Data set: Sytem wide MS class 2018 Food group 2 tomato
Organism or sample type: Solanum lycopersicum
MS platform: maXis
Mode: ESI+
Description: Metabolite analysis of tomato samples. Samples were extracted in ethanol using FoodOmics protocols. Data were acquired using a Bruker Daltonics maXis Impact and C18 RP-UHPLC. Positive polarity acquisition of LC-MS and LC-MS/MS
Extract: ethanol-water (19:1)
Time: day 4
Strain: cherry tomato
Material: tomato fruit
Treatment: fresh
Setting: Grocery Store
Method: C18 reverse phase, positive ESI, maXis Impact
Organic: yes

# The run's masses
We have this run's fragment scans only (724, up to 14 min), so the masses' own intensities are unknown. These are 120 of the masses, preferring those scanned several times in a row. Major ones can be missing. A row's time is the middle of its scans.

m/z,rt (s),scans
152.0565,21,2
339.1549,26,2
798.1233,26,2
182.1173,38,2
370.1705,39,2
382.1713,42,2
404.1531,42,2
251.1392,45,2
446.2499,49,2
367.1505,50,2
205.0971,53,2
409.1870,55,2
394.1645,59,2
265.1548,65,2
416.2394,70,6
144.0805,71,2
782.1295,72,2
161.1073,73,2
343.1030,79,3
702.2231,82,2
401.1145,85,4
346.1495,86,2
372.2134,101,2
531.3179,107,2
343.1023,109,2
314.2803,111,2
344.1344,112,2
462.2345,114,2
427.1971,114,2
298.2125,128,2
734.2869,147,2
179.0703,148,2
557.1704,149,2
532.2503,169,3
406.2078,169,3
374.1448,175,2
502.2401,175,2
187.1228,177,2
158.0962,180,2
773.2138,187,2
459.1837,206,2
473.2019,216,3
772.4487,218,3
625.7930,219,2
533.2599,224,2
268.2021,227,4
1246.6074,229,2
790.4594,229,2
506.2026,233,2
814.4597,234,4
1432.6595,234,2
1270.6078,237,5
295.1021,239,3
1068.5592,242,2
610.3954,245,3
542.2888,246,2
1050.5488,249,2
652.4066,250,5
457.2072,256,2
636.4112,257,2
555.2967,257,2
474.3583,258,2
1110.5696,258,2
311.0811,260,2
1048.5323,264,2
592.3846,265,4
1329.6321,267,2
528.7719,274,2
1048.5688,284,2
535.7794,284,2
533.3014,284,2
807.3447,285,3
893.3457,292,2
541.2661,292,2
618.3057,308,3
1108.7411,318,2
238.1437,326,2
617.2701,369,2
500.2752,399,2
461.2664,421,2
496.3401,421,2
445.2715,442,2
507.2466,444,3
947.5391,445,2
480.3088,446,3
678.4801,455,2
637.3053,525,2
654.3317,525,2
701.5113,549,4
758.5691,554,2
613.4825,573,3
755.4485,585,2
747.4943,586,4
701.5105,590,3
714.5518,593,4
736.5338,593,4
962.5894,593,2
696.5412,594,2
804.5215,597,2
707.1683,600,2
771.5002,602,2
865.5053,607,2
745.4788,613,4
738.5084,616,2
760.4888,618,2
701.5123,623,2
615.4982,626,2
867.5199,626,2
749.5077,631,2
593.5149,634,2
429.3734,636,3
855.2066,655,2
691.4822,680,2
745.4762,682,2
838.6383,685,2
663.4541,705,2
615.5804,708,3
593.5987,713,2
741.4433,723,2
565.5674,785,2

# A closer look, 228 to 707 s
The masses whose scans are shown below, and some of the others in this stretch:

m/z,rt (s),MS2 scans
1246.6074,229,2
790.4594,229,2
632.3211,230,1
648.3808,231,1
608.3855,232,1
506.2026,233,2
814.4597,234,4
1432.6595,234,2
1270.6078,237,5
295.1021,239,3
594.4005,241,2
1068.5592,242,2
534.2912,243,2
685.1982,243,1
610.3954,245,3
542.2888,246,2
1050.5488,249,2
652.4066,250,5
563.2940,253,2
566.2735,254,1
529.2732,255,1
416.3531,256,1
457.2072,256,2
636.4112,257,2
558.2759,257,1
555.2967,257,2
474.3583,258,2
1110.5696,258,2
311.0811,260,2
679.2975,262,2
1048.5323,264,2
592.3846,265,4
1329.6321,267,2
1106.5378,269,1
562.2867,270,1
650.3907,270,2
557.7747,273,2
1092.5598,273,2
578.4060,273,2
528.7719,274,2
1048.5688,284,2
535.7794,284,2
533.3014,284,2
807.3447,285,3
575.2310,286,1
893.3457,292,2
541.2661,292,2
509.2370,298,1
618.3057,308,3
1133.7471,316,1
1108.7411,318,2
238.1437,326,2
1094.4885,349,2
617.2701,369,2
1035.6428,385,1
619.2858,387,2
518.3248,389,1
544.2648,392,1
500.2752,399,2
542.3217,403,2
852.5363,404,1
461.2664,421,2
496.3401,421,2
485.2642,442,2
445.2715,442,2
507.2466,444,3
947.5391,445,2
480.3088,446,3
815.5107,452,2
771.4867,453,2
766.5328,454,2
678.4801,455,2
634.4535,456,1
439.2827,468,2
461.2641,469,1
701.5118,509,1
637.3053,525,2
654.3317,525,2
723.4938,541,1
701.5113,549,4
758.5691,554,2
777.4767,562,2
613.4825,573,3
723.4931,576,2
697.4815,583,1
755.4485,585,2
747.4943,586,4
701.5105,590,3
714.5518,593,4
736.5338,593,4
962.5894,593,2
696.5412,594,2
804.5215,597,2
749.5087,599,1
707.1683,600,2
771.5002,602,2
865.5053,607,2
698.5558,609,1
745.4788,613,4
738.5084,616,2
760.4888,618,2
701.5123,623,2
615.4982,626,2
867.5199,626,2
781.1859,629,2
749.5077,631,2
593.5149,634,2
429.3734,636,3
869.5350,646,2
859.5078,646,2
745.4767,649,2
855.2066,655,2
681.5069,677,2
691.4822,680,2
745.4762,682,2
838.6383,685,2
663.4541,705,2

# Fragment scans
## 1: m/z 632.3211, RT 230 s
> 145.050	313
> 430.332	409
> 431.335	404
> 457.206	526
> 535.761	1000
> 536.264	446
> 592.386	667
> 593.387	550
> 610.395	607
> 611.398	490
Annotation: Unassigned.

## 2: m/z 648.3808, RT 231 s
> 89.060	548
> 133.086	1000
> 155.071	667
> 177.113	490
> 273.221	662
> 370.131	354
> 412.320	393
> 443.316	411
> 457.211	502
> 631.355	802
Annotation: Precursor loses NH3 to 631.355. Low-mass fragments fit 133.086 C6H13O3+, 89.060 C4H9O2+. Possible markers: 133.086 (polyethylene glycol unit), 89.060 (polyethylene glycol unit).

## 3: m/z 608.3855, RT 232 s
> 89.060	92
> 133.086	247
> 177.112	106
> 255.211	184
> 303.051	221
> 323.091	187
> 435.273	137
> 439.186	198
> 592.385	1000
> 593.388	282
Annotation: Low-mass fragments fit 133.086 C6H13O3+, 89.060 C4H9O2+. Possible markers: 133.086 (polyethylene glycol unit).

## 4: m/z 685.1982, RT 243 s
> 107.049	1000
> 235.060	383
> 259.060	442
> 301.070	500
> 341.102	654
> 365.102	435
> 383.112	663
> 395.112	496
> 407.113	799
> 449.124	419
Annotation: Likely formula C30H36O18 ([M+H]+, ion C30H37O18+). Confidence 0.77.
Possible structures for C30H36O18 [M+H]+ (probability):
  O=C(O)CC(=O)OCC1OC(c2c(O)c(C(=O)CCc3ccc(O)cc3)c(O)c(C3OC(CO)C(O)C(O)C3O)c2O)C(O)C(O)C1O (in silico), p=0.11
  none of these, p=0.89
Peaks:
  395.112: C22H19O7+
  383.112: C21H19O7+
  365.102: C21H17O6+
  341.102: C19H17O6+
  301.070: C16H13O6+
  259.060: C14H11O5+
  235.060: C12H11O5+
  107.049: C7H7O+

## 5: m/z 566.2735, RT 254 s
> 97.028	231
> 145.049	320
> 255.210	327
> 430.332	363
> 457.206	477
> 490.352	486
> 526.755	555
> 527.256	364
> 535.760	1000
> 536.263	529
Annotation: Precursor loses CH2O to 536.263. Low-mass fragments fit 145.049 C6H9O4+, 97.028 C5H5O2+.

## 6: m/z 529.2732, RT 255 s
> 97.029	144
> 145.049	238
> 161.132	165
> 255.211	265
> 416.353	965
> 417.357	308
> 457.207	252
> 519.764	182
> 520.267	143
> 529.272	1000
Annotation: Low-mass fragments fit 161.132 C12H17+, 97.029 C5H5O2+.

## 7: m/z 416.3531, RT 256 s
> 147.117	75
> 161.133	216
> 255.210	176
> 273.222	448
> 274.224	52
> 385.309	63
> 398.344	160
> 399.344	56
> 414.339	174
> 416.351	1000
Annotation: Candidate ion formulas, none certain: C27H46NO2+ 0.95. If right, neutral C27H45NO2, [M+H]+. If C27H46NO2+: peaks explained: 385.309 C26H41O2+, 273.222 C19H29O+, 255.210 C19H27+, 161.133 C12H17+, 147.117 C11H15+. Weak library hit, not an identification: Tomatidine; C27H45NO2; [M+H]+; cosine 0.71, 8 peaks.

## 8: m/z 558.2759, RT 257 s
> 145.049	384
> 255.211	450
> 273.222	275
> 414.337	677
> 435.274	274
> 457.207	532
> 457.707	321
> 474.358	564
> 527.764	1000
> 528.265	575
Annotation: Precursor loses CH2O to 528.265.

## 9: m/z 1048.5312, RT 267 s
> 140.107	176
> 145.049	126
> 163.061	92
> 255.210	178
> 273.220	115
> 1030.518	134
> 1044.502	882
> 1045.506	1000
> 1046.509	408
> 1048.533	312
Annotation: The ion is C50H82NO22+. This scan alone may not settle the call.

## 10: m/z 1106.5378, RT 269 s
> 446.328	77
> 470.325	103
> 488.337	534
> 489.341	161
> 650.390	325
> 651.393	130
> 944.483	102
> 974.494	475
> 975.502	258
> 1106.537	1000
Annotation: Tentative composition C52H84NO24+. Confidence 0.78.
Peaks:
  1106.537: C52H84NO24+ precursor
  975.502: C44H79O23+
  974.494: C47H76NO20+
  944.483: C46H74NO19+
  650.390: C35H56NO10+
  488.337: C29H46NO5+
  470.325: C29H44NO4+
  446.328: C27H44NO4+

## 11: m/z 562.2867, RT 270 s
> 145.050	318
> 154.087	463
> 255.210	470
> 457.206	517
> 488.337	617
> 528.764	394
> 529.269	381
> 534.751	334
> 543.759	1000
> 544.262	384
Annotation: Tentative composition C26H44NO12+. Some main peaks are unassigned, so the spectrum may be mixed.

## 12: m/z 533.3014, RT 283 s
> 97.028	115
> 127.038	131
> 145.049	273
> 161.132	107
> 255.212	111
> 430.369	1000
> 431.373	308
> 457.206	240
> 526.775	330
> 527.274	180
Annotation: Low-mass fragments fit 161.132 C12H17+.

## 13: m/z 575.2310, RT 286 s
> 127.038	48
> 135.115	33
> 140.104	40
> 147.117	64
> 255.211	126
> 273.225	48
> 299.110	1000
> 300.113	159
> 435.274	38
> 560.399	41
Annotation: Tentative composition C24H40NaO14+. Confidence 0.62.
Peaks:
  299.110: C12H20NaO7+
  255.211: C19H27+
  147.117: C11H15+
  127.038: C6H7O3+

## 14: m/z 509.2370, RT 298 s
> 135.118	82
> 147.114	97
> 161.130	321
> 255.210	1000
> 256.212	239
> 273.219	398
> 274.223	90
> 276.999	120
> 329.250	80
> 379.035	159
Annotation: Unassigned.

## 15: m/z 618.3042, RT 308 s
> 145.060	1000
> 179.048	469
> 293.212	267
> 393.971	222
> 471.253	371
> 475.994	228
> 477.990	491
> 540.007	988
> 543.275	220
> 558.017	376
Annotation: Low-mass fragments fit 145.060 C5H9N2O3+.

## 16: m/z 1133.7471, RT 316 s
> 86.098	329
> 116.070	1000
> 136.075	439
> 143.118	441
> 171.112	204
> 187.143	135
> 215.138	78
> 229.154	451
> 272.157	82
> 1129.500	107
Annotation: Low-mass fragments fit 143.118 C7H15N2O+, 136.075 C8H10NO+, 116.070 C5H10NO2+. Possible markers: 136.075 (tyrosine immonium).

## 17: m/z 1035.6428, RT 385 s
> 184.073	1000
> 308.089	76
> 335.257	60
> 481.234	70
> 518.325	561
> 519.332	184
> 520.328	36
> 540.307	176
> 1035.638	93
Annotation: Likely the lipid LPC 18:3 (C26H48NO7P, [2M+H]+). This ion alone may not settle the call. Confidence 0.81.
Peaks:
  1035.638: C52H97N2O14P2+ precursor
  335.257: C21H35O3+
  308.089: C11H19NO7P+
  184.073: C5H15NO4P+

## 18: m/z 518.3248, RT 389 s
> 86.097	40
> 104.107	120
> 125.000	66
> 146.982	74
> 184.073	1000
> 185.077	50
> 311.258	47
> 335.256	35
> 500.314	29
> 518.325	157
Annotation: Comes out with scan 17, and together they fit one molecule, C26H48NO7P, as [2M+H]+ there and [M+H]+ here. The ion is then C26H49NO7P+.
Peaks:
  518.325: C26H49NO7P+ precursor
  311.258: C19H35O3+
  184.073: C5H15NO4P+
  125.000: C2H6O4P+
  104.107: C5H14NO+

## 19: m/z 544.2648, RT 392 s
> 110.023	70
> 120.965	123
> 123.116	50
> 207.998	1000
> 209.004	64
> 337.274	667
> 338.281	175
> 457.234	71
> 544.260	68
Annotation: Likely the lipid LPS 18:2 (C24H44NO9P, [M+Na]+). Confidence 0.77.
Peaks:
  544.260: C24H44NNaO9P+ precursor
  457.234: C23H38O7P+
  337.274: C21H37O3+
  207.998: C3H8NNaO6P+
  123.116: C9H15+
  110.023: C5H4NO2+

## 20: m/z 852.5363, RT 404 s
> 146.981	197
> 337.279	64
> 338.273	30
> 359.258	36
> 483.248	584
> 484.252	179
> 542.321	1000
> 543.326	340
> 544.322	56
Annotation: Tentative composition C44H80NNaO11P+. Confidence 0.66.
Peaks:
  146.981: C2H5NaO4P+

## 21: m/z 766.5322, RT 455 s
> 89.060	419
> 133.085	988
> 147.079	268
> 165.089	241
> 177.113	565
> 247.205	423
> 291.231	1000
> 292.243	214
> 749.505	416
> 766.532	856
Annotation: Tentative composition C39H76NO13+. Confidence 0.59.
Possible structures for C39H72O13 [M+NH4]+ (probability):
  CCCCCCCCCc1ccc(OCCOCCOCCOCCOCCOCCOCCOCCOCCOCCOCCOCCO)cc1, p=0.48
  none of these, p=0.52
Peaks:
  766.532: C39H76NO13+ precursor
  749.505: C39H73O13+
  291.231: C19H31O2+
  247.205: C17H27O+
  177.113: C8H17O4+
  133.085: C6H13O3+
  89.060: C4H9O2+

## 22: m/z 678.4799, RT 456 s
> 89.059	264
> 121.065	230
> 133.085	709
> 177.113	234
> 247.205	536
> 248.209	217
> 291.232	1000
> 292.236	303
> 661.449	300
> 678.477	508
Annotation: [M+NH4]+ of C35H64O11; a weak lead is CCCCCCCCCc1ccc(OCCOCCOCCOCCOCCOCCOCCOCCOCCOCCO)cc1 or something close to it. Confidence 0.50.
Possible structures for C35H64O11 [M+NH4]+ (probability):
  CCCCCCCCCc1ccc(OCCOCCOCCOCCOCCOCCOCCOCCOCCOCCO)cc1, p=0.27
  CCCCCCC(C)(C)c1ccc(OCCOCCOCCOCCOCCOCCOCCOCCOCCOCCO)cc1, p=0.16
  CC(C)CC(C)CC(C)c1ccc(OCCOCCOCCOCCOCCOCCOCCOCCOCCOCCO)cc1, p=0.04
  none of these, p=0.53
Peaks:
  678.477: C35H68NO11+ precursor
  661.449: C35H65O11+
  291.232: C19H31O2+
  247.205: C17H27O+
  133.085: C6H13O3+
  121.065: C8H9O+
  89.059: C4H9O2+

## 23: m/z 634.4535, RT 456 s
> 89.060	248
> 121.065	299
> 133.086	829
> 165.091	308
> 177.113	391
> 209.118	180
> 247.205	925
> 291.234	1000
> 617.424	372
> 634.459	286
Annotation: [M+NH4]+ of C33H60O10; best candidate, uncertain: Nonoxynol-9, CCCCCCCCCc1ccc(OCCOCCOCCOCCOCCOCCOCCOCCOCCO)cc1. Confidence 0.54. Class: Phenol ethers.
Possible structures for C33H60O10 [M+NH4]+ (probability):
  Nonoxynol-9, CCCCCCCCCc1ccc(OCCOCCOCCOCCOCCOCCOCCOCCOCCO)cc1, p=0.54
  CCC(C)CCC(CC)c1ccc(OCCOCCOCCOCCOCCOCCOCCOCCOCCO)cc1, p=0.07
  CCC(C)CC(C)(CC)c1ccc(OCCOCCOCCOCCOCCOCCOCCOCCOCCO)cc1, p=0.06
  CCCCCCC(C)(C)c1ccc(OCCOCCOCCOCCOCCOCCOCCOCCOCCO)cc1, p=0.05
  none of these, p=0.28
Peaks:
  634.459: C33H64NO10+ precursor
  617.424: C33H61O10+
  247.205: C17H27O+
  209.118: C12H17O3+
  165.091: C10H13O2+
  133.086: C6H13O3+
  121.065: C8H9O+
  89.060: C4H9O2+

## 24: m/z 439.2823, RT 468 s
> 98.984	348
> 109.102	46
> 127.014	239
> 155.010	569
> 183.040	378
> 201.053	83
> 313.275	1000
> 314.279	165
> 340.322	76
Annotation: [M+H]+ of C21H43O7P; a weak lead is CCCCCCCCCCCCCCCC(=O)OCC(O)COP(=O)(O)OCC or something close to it. Confidence 0.69. Class: Glycerophospholipids.
Peaks:
  313.275: C19H37O3+
  201.053: C5H14O6P+
  155.010: C3H8O5P+
  109.102: C8H13+
  98.984: H4O4P+

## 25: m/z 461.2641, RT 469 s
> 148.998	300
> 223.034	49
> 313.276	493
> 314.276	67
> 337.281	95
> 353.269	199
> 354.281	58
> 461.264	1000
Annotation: Appears at about the same time as scan 24, and the two masses fit one molecule, C21H43O7P, as [M+H]+ there and [M+Na]+ here. The ion is then C21H43NaO7P+.

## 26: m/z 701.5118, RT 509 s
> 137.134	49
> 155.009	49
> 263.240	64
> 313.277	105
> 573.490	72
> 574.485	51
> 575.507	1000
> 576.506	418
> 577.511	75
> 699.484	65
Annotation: Tentative composition C39H74O8P+. The call may need more than this one scan.

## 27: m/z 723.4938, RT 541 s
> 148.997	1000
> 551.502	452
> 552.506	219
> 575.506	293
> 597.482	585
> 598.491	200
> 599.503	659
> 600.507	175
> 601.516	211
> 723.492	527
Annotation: [M+Na]+ of C39H73O8P; a weak lead is 1-palmitoyl-2-linoleoyl-glycero-3-phosphoethanol, CCCCCC=CCC=CCCCCCCCC(=O)OC(COC(=O)CCCCCCCCCCCCCCC)COP(=O)(O)OCC or something close to it. Confidence 0.52. Class: Glycerophospholipids. This ion alone may not settle the call.
Peaks:
  723.492: C39H73NaO8P+ precursor
  601.516: C37H70NaO4+
  599.503: C37H68NaO4+
  598.491: C37H67NaO4+•
  148.997: C2H7NaO4P+

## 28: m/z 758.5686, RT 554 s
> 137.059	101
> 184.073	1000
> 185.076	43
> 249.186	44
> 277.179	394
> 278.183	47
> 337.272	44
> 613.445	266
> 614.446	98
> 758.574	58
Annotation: [M+H]+ of PC 34:2, C42H80NO8P (rule-based lipid annotation).
Peaks:
  758.574: C42H81NO8P+ precursor
  613.445: C34H64NO6P+•
  337.272: C21H37O3+
  277.179: C17H25O3+
  184.073: C5H15NO4P+

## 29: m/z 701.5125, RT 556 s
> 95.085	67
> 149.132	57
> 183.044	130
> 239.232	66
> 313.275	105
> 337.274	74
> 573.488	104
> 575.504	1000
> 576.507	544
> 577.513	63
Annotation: [M+H]+ of C39H73O8P; a weak lead is 1-palmitoyl-2-linoleoyl-glycero-3-phosphoethanol, CCCCCC=CCC=CCCCCCCCC(=O)OC(COC(=O)CCCCCCCCCCCCCCC)COP(=O)(O)OCC or something close to it. This scan alone may not settle the call. Confidence 0.51.
Peaks:
  575.504: C37H67O4+
  573.488: C37H65O4+
  337.274: C21H37O3+
  183.044: C12H7O2+
  149.132: C11H17+
  95.085: C7H11+

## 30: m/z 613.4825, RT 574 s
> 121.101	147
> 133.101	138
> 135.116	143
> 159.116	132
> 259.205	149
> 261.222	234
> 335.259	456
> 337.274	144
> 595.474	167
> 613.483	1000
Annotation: The ion is C39H65O5+. Confidence 1.00. Class: Glycerolipids.
Peaks:
  613.483: C39H65O5+ precursor
  595.474: C39H63O4+
  337.274: C21H37O3+
  335.259: C21H35O3+
  261.222: C18H29O+
  259.205: C18H27O+
  135.116: C10H15+
  133.101: C10H13+
  121.101: C9H13+

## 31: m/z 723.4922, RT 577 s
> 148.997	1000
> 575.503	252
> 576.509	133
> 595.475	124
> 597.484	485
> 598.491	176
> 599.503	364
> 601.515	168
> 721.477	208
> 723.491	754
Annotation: [M+Na]+ of C39H73O8P; a weak lead is CCCCCC=CCC=CCCCCCCCC(=O)OCC(COP(=O)(O)OCC)OC(=O)CCCCCCCCCCCCCCC or something close to it. Confidence 0.51. Class: Glycerophospholipids. This ion alone may not settle the call.
Peaks:
  723.491: C39H73NaO8P+ precursor
  601.515: C37H70NaO4+
  598.491: C37H67NaO4+•
  148.997: C2H7NaO4P+

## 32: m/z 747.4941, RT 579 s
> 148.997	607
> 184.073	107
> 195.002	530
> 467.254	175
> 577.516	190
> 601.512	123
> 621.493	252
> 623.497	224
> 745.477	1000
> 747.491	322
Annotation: The ion is C41H73NaO8P+. Confidence 0.92. Class: Glycerophospholipids.
Peaks:
  747.491: C41H73NaO8P+ precursor
  195.002: C3H9NaO6P+
  148.997: C2H7NaO4P+

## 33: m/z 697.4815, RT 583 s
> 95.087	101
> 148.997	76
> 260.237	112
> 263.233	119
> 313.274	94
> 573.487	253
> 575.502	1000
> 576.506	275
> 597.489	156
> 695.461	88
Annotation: A weak lead: PA 36:4, C39H69O8P, [M+H]+. This ion alone may not settle the call. Confidence 0.69.
Peaks:
  597.489: C39H65O4+
  575.502: C37H67O4+
  573.487: C37H65O4+
  313.274: C19H37O3+

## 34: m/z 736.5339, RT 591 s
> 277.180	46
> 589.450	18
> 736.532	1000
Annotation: Tentative composition C40H75NNaO9+. This scan alone may not settle the call. Confidence 0.73.
Peaks:
  736.532: C40H75NNaO9+ precursor
  277.180: C17H25O3+

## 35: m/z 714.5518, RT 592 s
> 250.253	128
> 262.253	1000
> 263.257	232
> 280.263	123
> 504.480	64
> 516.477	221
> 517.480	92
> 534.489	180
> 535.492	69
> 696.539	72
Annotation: A weak lead: HexCer 34:2;O3, C40H75NO9, [M+H]+. Confidence 0.53.
Peaks:
  696.539: C40H74NO8+
  534.489: C34H64NO3+
  516.477: C34H62NO2+
  280.263: C18H34NO+
  262.253: C18H32N+
  250.253: C17H32N+

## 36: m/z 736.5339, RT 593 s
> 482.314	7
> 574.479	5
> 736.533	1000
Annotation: Elutes with scan 35, and together they fit one molecule, C40H75NO9, as [M+H]+ there and [M+Na]+ here. The ion is then C40H75NNaO9+.

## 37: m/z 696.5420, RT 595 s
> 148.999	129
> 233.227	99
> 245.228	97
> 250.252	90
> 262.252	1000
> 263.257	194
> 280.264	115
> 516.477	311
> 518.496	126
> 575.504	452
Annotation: Comes out with scan 35, and together they fit one molecule, C40H75NO9, as [M+H]+ there and [M+H-H2O]+ here. That would make the ion C40H74NO8+.
Peaks:
  575.504: C37H67O4+
  516.477: C34H62NO2+
  280.264: C18H34NO+
  262.252: C18H32N+
  250.252: C17H32N+
  233.227: C17H29+

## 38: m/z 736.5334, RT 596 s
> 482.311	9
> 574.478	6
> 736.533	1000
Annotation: Comes out with scan 35, and the two masses fit one molecule, C40H75NO9, as [M+H]+ there and [M+Na]+ here. The ion is then C40H75NNaO9+.
Peaks:
  736.533: C40H75NNaO9+ precursor
  574.478: C34H65NNaO4+
  482.311: C26H44NO7+

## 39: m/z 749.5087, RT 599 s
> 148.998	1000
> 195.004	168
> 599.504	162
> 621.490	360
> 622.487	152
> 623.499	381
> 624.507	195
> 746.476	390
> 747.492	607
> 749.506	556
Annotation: Likely formula C41H75O8P ([M+Na]+, ion C41H75NaO8P+). Confidence 0.96. Class: Glycerophospholipids.
Peaks:
  749.506: C41H75NaO8P+ precursor
  599.504: C39H67O4+
  148.998: C2H7NaO4P+

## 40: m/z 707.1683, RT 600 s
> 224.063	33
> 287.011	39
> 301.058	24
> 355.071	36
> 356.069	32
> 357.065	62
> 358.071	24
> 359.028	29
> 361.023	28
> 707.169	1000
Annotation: Reads as siloxane background ion. This scan alone may not settle the call. Confidence 0.93.

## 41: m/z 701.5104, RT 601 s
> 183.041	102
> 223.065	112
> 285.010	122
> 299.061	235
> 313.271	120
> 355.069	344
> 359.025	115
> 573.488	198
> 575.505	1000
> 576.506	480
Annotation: [M+H]+ of C39H73O8P; a weak lead is CCCCCC=CCC=CCCCCCCCC(=O)OCC(COP(=O)(O)OCC)OC(=O)CCCCCCCCCCCCCCC or something close to it.

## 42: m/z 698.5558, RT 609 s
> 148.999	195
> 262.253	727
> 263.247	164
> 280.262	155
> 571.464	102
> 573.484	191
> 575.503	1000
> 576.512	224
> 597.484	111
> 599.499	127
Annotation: A weak lead: HexCer 34:2;O2, C40H75NO8, [M+H]+. Confidence 0.58.
Peaks:
  576.512: C37H68O4+•
  575.503: C37H67O4+
  280.262: C18H34NO+
  262.253: C18H32N+

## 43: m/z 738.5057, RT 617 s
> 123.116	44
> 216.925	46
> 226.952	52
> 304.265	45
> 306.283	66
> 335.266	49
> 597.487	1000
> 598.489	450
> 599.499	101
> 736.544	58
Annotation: phosphatidylethanolamine; PE 36:5; C41H72NO8P; [M+H]+. Sum composition; the individual chains are not resolved.
Peaks:
  597.487: C39H65O4+
  123.116: C9H15+

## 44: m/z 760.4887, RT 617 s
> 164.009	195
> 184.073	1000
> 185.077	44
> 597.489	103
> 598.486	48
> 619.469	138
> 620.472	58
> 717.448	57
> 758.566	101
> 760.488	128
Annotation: Comes out with scan 43, and the two masses fit one molecule, C41H72NO8P, as [M+H]+ there and [M+Na]+ here. That would make the ion C41H72NNaO8P+.
Peaks:
  760.488: C41H72NNaO8P+ precursor
  717.448: C39H67NaO8P+
  597.489: C39H65O4+
  164.009: C2H8NNaO4P+

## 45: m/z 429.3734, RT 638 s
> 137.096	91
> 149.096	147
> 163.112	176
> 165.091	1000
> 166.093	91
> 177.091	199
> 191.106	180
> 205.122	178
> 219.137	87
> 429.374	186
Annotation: The ion is C29H49O2+. Confidence 0.96. Class: Prenol lipids.
Peaks:
  429.374: C29H49O2+ precursor
  219.137: C14H19O2+
  205.122: C13H17O2+
  191.106: C12H15O2+
  177.091: C11H13O2+
  165.091: C10H13O2+
  163.112: C11H15O+
  149.096: C10H13O+
  137.096: C9H13O+

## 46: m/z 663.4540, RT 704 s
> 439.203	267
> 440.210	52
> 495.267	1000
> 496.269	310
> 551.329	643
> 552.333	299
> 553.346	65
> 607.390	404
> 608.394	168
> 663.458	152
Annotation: [M+H]+ of Tris(2,4-di-tert-butylphenyl)phosphate (C42H63O4P); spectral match. CC(C)(C)c1ccc(OP(=O)(Oc2ccc(C(C)(C)C)cc2C(C)(C)C)Oc2ccc(C(C)(C)C)cc2C(C)(C)C)c(C(C)(C)C)c1. Compound class: Organic acids and derivatives / Organic phosphoric acids and derivatives.
Peaks:
  607.390: C38H56O4P+
  551.329: C34H48O4P+
  495.267: C30H40O4P+
  439.203: C26H32O4P+

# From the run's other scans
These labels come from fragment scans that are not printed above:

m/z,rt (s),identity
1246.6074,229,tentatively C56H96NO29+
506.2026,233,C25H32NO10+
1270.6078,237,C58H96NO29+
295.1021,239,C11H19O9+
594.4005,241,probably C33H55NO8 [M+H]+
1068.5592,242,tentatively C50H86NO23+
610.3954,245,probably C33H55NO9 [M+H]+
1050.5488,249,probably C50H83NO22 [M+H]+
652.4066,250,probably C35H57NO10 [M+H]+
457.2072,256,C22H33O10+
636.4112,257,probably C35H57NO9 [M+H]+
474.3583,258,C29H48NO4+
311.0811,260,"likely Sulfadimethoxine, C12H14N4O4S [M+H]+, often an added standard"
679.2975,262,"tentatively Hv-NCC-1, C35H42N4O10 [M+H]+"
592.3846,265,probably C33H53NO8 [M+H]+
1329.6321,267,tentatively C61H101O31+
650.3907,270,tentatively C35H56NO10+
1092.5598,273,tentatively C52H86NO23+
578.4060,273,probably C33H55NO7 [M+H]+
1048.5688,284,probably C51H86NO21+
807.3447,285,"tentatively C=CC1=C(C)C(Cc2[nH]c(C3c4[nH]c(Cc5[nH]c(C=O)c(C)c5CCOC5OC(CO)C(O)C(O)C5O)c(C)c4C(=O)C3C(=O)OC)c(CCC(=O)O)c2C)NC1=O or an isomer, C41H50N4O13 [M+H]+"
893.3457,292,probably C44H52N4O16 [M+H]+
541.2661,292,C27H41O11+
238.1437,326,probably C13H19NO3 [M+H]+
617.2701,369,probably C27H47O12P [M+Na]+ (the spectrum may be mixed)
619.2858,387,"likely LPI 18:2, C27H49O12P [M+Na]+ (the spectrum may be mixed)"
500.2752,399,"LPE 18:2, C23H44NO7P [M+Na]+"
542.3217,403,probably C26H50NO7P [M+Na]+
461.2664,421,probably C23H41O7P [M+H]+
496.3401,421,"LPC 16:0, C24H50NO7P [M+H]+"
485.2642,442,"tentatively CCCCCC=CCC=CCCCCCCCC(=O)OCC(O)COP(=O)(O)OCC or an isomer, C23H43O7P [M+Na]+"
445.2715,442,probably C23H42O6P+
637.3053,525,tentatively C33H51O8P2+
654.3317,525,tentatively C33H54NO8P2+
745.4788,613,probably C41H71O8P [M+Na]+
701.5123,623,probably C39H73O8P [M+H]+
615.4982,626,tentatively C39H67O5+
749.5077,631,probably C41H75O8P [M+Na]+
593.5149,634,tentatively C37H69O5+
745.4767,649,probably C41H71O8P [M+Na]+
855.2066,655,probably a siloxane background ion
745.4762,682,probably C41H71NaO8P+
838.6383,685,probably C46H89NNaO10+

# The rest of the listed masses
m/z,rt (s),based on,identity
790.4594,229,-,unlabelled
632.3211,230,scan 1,unlabelled
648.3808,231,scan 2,unlabelled
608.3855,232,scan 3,unlabelled
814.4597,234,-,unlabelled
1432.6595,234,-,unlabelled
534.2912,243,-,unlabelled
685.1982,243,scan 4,probably C30H36O18 [M+H]+
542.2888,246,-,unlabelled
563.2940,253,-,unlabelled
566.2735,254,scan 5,unlabelled
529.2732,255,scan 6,unlabelled
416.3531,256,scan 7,unlabelled
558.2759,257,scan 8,unlabelled
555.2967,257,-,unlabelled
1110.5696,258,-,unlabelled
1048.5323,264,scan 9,probably C50H82NO22+
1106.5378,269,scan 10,tentatively C52H84NO24+
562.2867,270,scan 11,tentatively C26H44NO12+ (the spectrum may be mixed)
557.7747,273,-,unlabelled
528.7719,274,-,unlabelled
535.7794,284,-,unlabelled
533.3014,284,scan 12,unlabelled
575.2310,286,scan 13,tentatively C24H40NaO14+
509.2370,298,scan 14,unlabelled
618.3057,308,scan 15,unlabelled
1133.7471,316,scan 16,unlabelled
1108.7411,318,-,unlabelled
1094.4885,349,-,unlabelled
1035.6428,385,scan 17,"likely LPC 18:3, C26H48NO7P [2M+H]+"
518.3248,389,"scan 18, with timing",probably [M+H]+ of the molecule that gives 1035.6428 (likely LPC 18:3)
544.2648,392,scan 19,"likely LPS 18:2, C24H44NO9P [M+Na]+"
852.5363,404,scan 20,tentatively C44H80NNaO11P+
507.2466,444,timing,probably [M+2Na-H]+ of the molecule that gives 485.2642 (tentatively CCCCCC=CCC=CCCCCCCCC(=O)OCC(O)COP(=O)(O)OCC or an isomer)
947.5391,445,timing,probably [2M+Na]+ of the molecule that gives 485.2642 (tentatively CCCCCC=CCC=CCCCCCCCC(=O)OCC(O)COP(=O)(O)OCC or an isomer)
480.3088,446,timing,probably [M+NH4]+ of the molecule that gives 485.2642 (tentatively CCCCCC=CCC=CCCCCCCCC(=O)OCC(O)COP(=O)(O)OCC or an isomer)
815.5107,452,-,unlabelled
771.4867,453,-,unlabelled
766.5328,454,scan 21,tentatively C39H76NO13+
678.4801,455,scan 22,"tentatively CCCCCCCCCc1ccc(OCCOCCOCCOCCOCCOCCOCCOCCOCCOCCO)cc1 or an isomer, C35H64O11 [M+NH4]+, usually a lab contaminant"
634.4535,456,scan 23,"tentatively Nonoxynol-9, C33H60O10 [M+NH4]+, usually a lab contaminant"
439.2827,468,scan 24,"tentatively CCCCCCCCCCCCCCCC(=O)OCC(O)COP(=O)(O)OCC or an isomer, C21H43O7P [M+H]+"
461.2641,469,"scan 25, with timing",probably [M+Na]+ of the molecule that gives 439.2827 (tentatively CCCCCCCCCCCCCCCC(=O)OCC(O)COP(=O)(O)OCC or an isomer)
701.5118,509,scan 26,tentatively C39H74O8P+
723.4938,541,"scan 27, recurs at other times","tentatively 1-palmitoyl-2-linoleoyl-glycero-3-phosphoethanol or an isomer, C39H73O8P [M+Na]+ (perhaps background, or a peak's tail)"
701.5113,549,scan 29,"tentatively 1-palmitoyl-2-linoleoyl-glycero-3-phosphoethanol or an isomer, C39H73O8P [M+H]+"
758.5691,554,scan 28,"PC 34:2, C42H80NO8P [M+H]+"
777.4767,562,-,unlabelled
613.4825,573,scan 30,C39H65O5+
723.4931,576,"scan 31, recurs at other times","tentatively CCCCCC=CCC=CCCCCCCCC(=O)OCC(COP(=O)(O)OCC)OC(=O)CCCCCCCCCCCCCCC or an isomer, C39H73O8P [M+Na]+ (perhaps background, or a peak's tail)"
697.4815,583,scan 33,"tentatively PA 36:4, C39H69O8P [M+H]+"
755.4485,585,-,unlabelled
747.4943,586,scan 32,C41H73NaO8P+
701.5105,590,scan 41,"tentatively CCCCCC=CCC=CCCCCCCCC(=O)OCC(COP(=O)(O)OCC)OC(=O)CCCCCCCCCCCCCCC or an isomer, C39H73O8P [M+H]+"
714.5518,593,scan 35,"tentatively HexCer 34:2;O3, C40H75NO9 [M+H]+"
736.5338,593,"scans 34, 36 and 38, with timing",probably [M+Na]+ of the molecule that gives 714.5518 (tentatively HexCer 34:2;O3)
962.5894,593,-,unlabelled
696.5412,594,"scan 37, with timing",probably [M+H-H2O]+ of the molecule that gives 714.5518 (tentatively HexCer 34:2;O3)
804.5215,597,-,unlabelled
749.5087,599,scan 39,probably C41H75O8P [M+Na]+
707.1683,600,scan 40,probably a siloxane background ion
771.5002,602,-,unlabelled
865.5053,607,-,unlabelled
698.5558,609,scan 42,"tentatively HexCer 34:2;O2, C40H75NO8 [M+H]+"
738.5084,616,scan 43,"PE 36:5, C41H72NO8P [M+H]+"
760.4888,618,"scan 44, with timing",probably [M+Na]+ of the molecule that gives 738.5084 (PE 36:5)
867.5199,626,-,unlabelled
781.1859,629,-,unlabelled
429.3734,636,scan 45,C29H49O2+
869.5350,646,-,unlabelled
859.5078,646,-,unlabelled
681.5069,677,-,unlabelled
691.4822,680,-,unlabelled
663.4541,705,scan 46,"putatively Tris(2,4-di-tert-butylphenyl)phosphate, C42H63O4P [M+H]+, usually a lab contaminant"

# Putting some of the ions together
- At 385 s, 2 masses probably come from one molecule, likely LPC 18:3 (C26H48NO7P): 1035.6428 [2M+H]+ and 518.3248 [M+H]+.
- At 442 s, 4 masses probably come from one molecule, tentatively CCCCCC=CCC=CCCCCCCCC(=O)OCC(O)COP(=O)(O)OCC or an isomer (C23H43O7P): 485.2642 [M+Na]+, 480.3088 [M+NH4]+, 507.2466 [M+2Na-H]+ and 947.5391 [2M+Na]+.
- At 468 s, 2 masses probably come from one molecule, tentatively CCCCCCCCCCCCCCCC(=O)OCC(O)COP(=O)(O)OCC or an isomer (C21H43O7P): 439.2827 [M+H]+ and 461.2641 [M+Na]+.
- At 593 s, 3 masses probably come from one molecule, tentatively HexCer 34:2;O3 (C40H75NO9): 714.5518 [M+H]+, 736.5338 [M+Na]+ and 696.5412 [M+H-H2O]+.
- At 616 s, 2 masses probably come from one molecule, PE 36:5 (C41H72NO8P): 738.5084 [M+H]+ and 760.4888 [M+Na]+.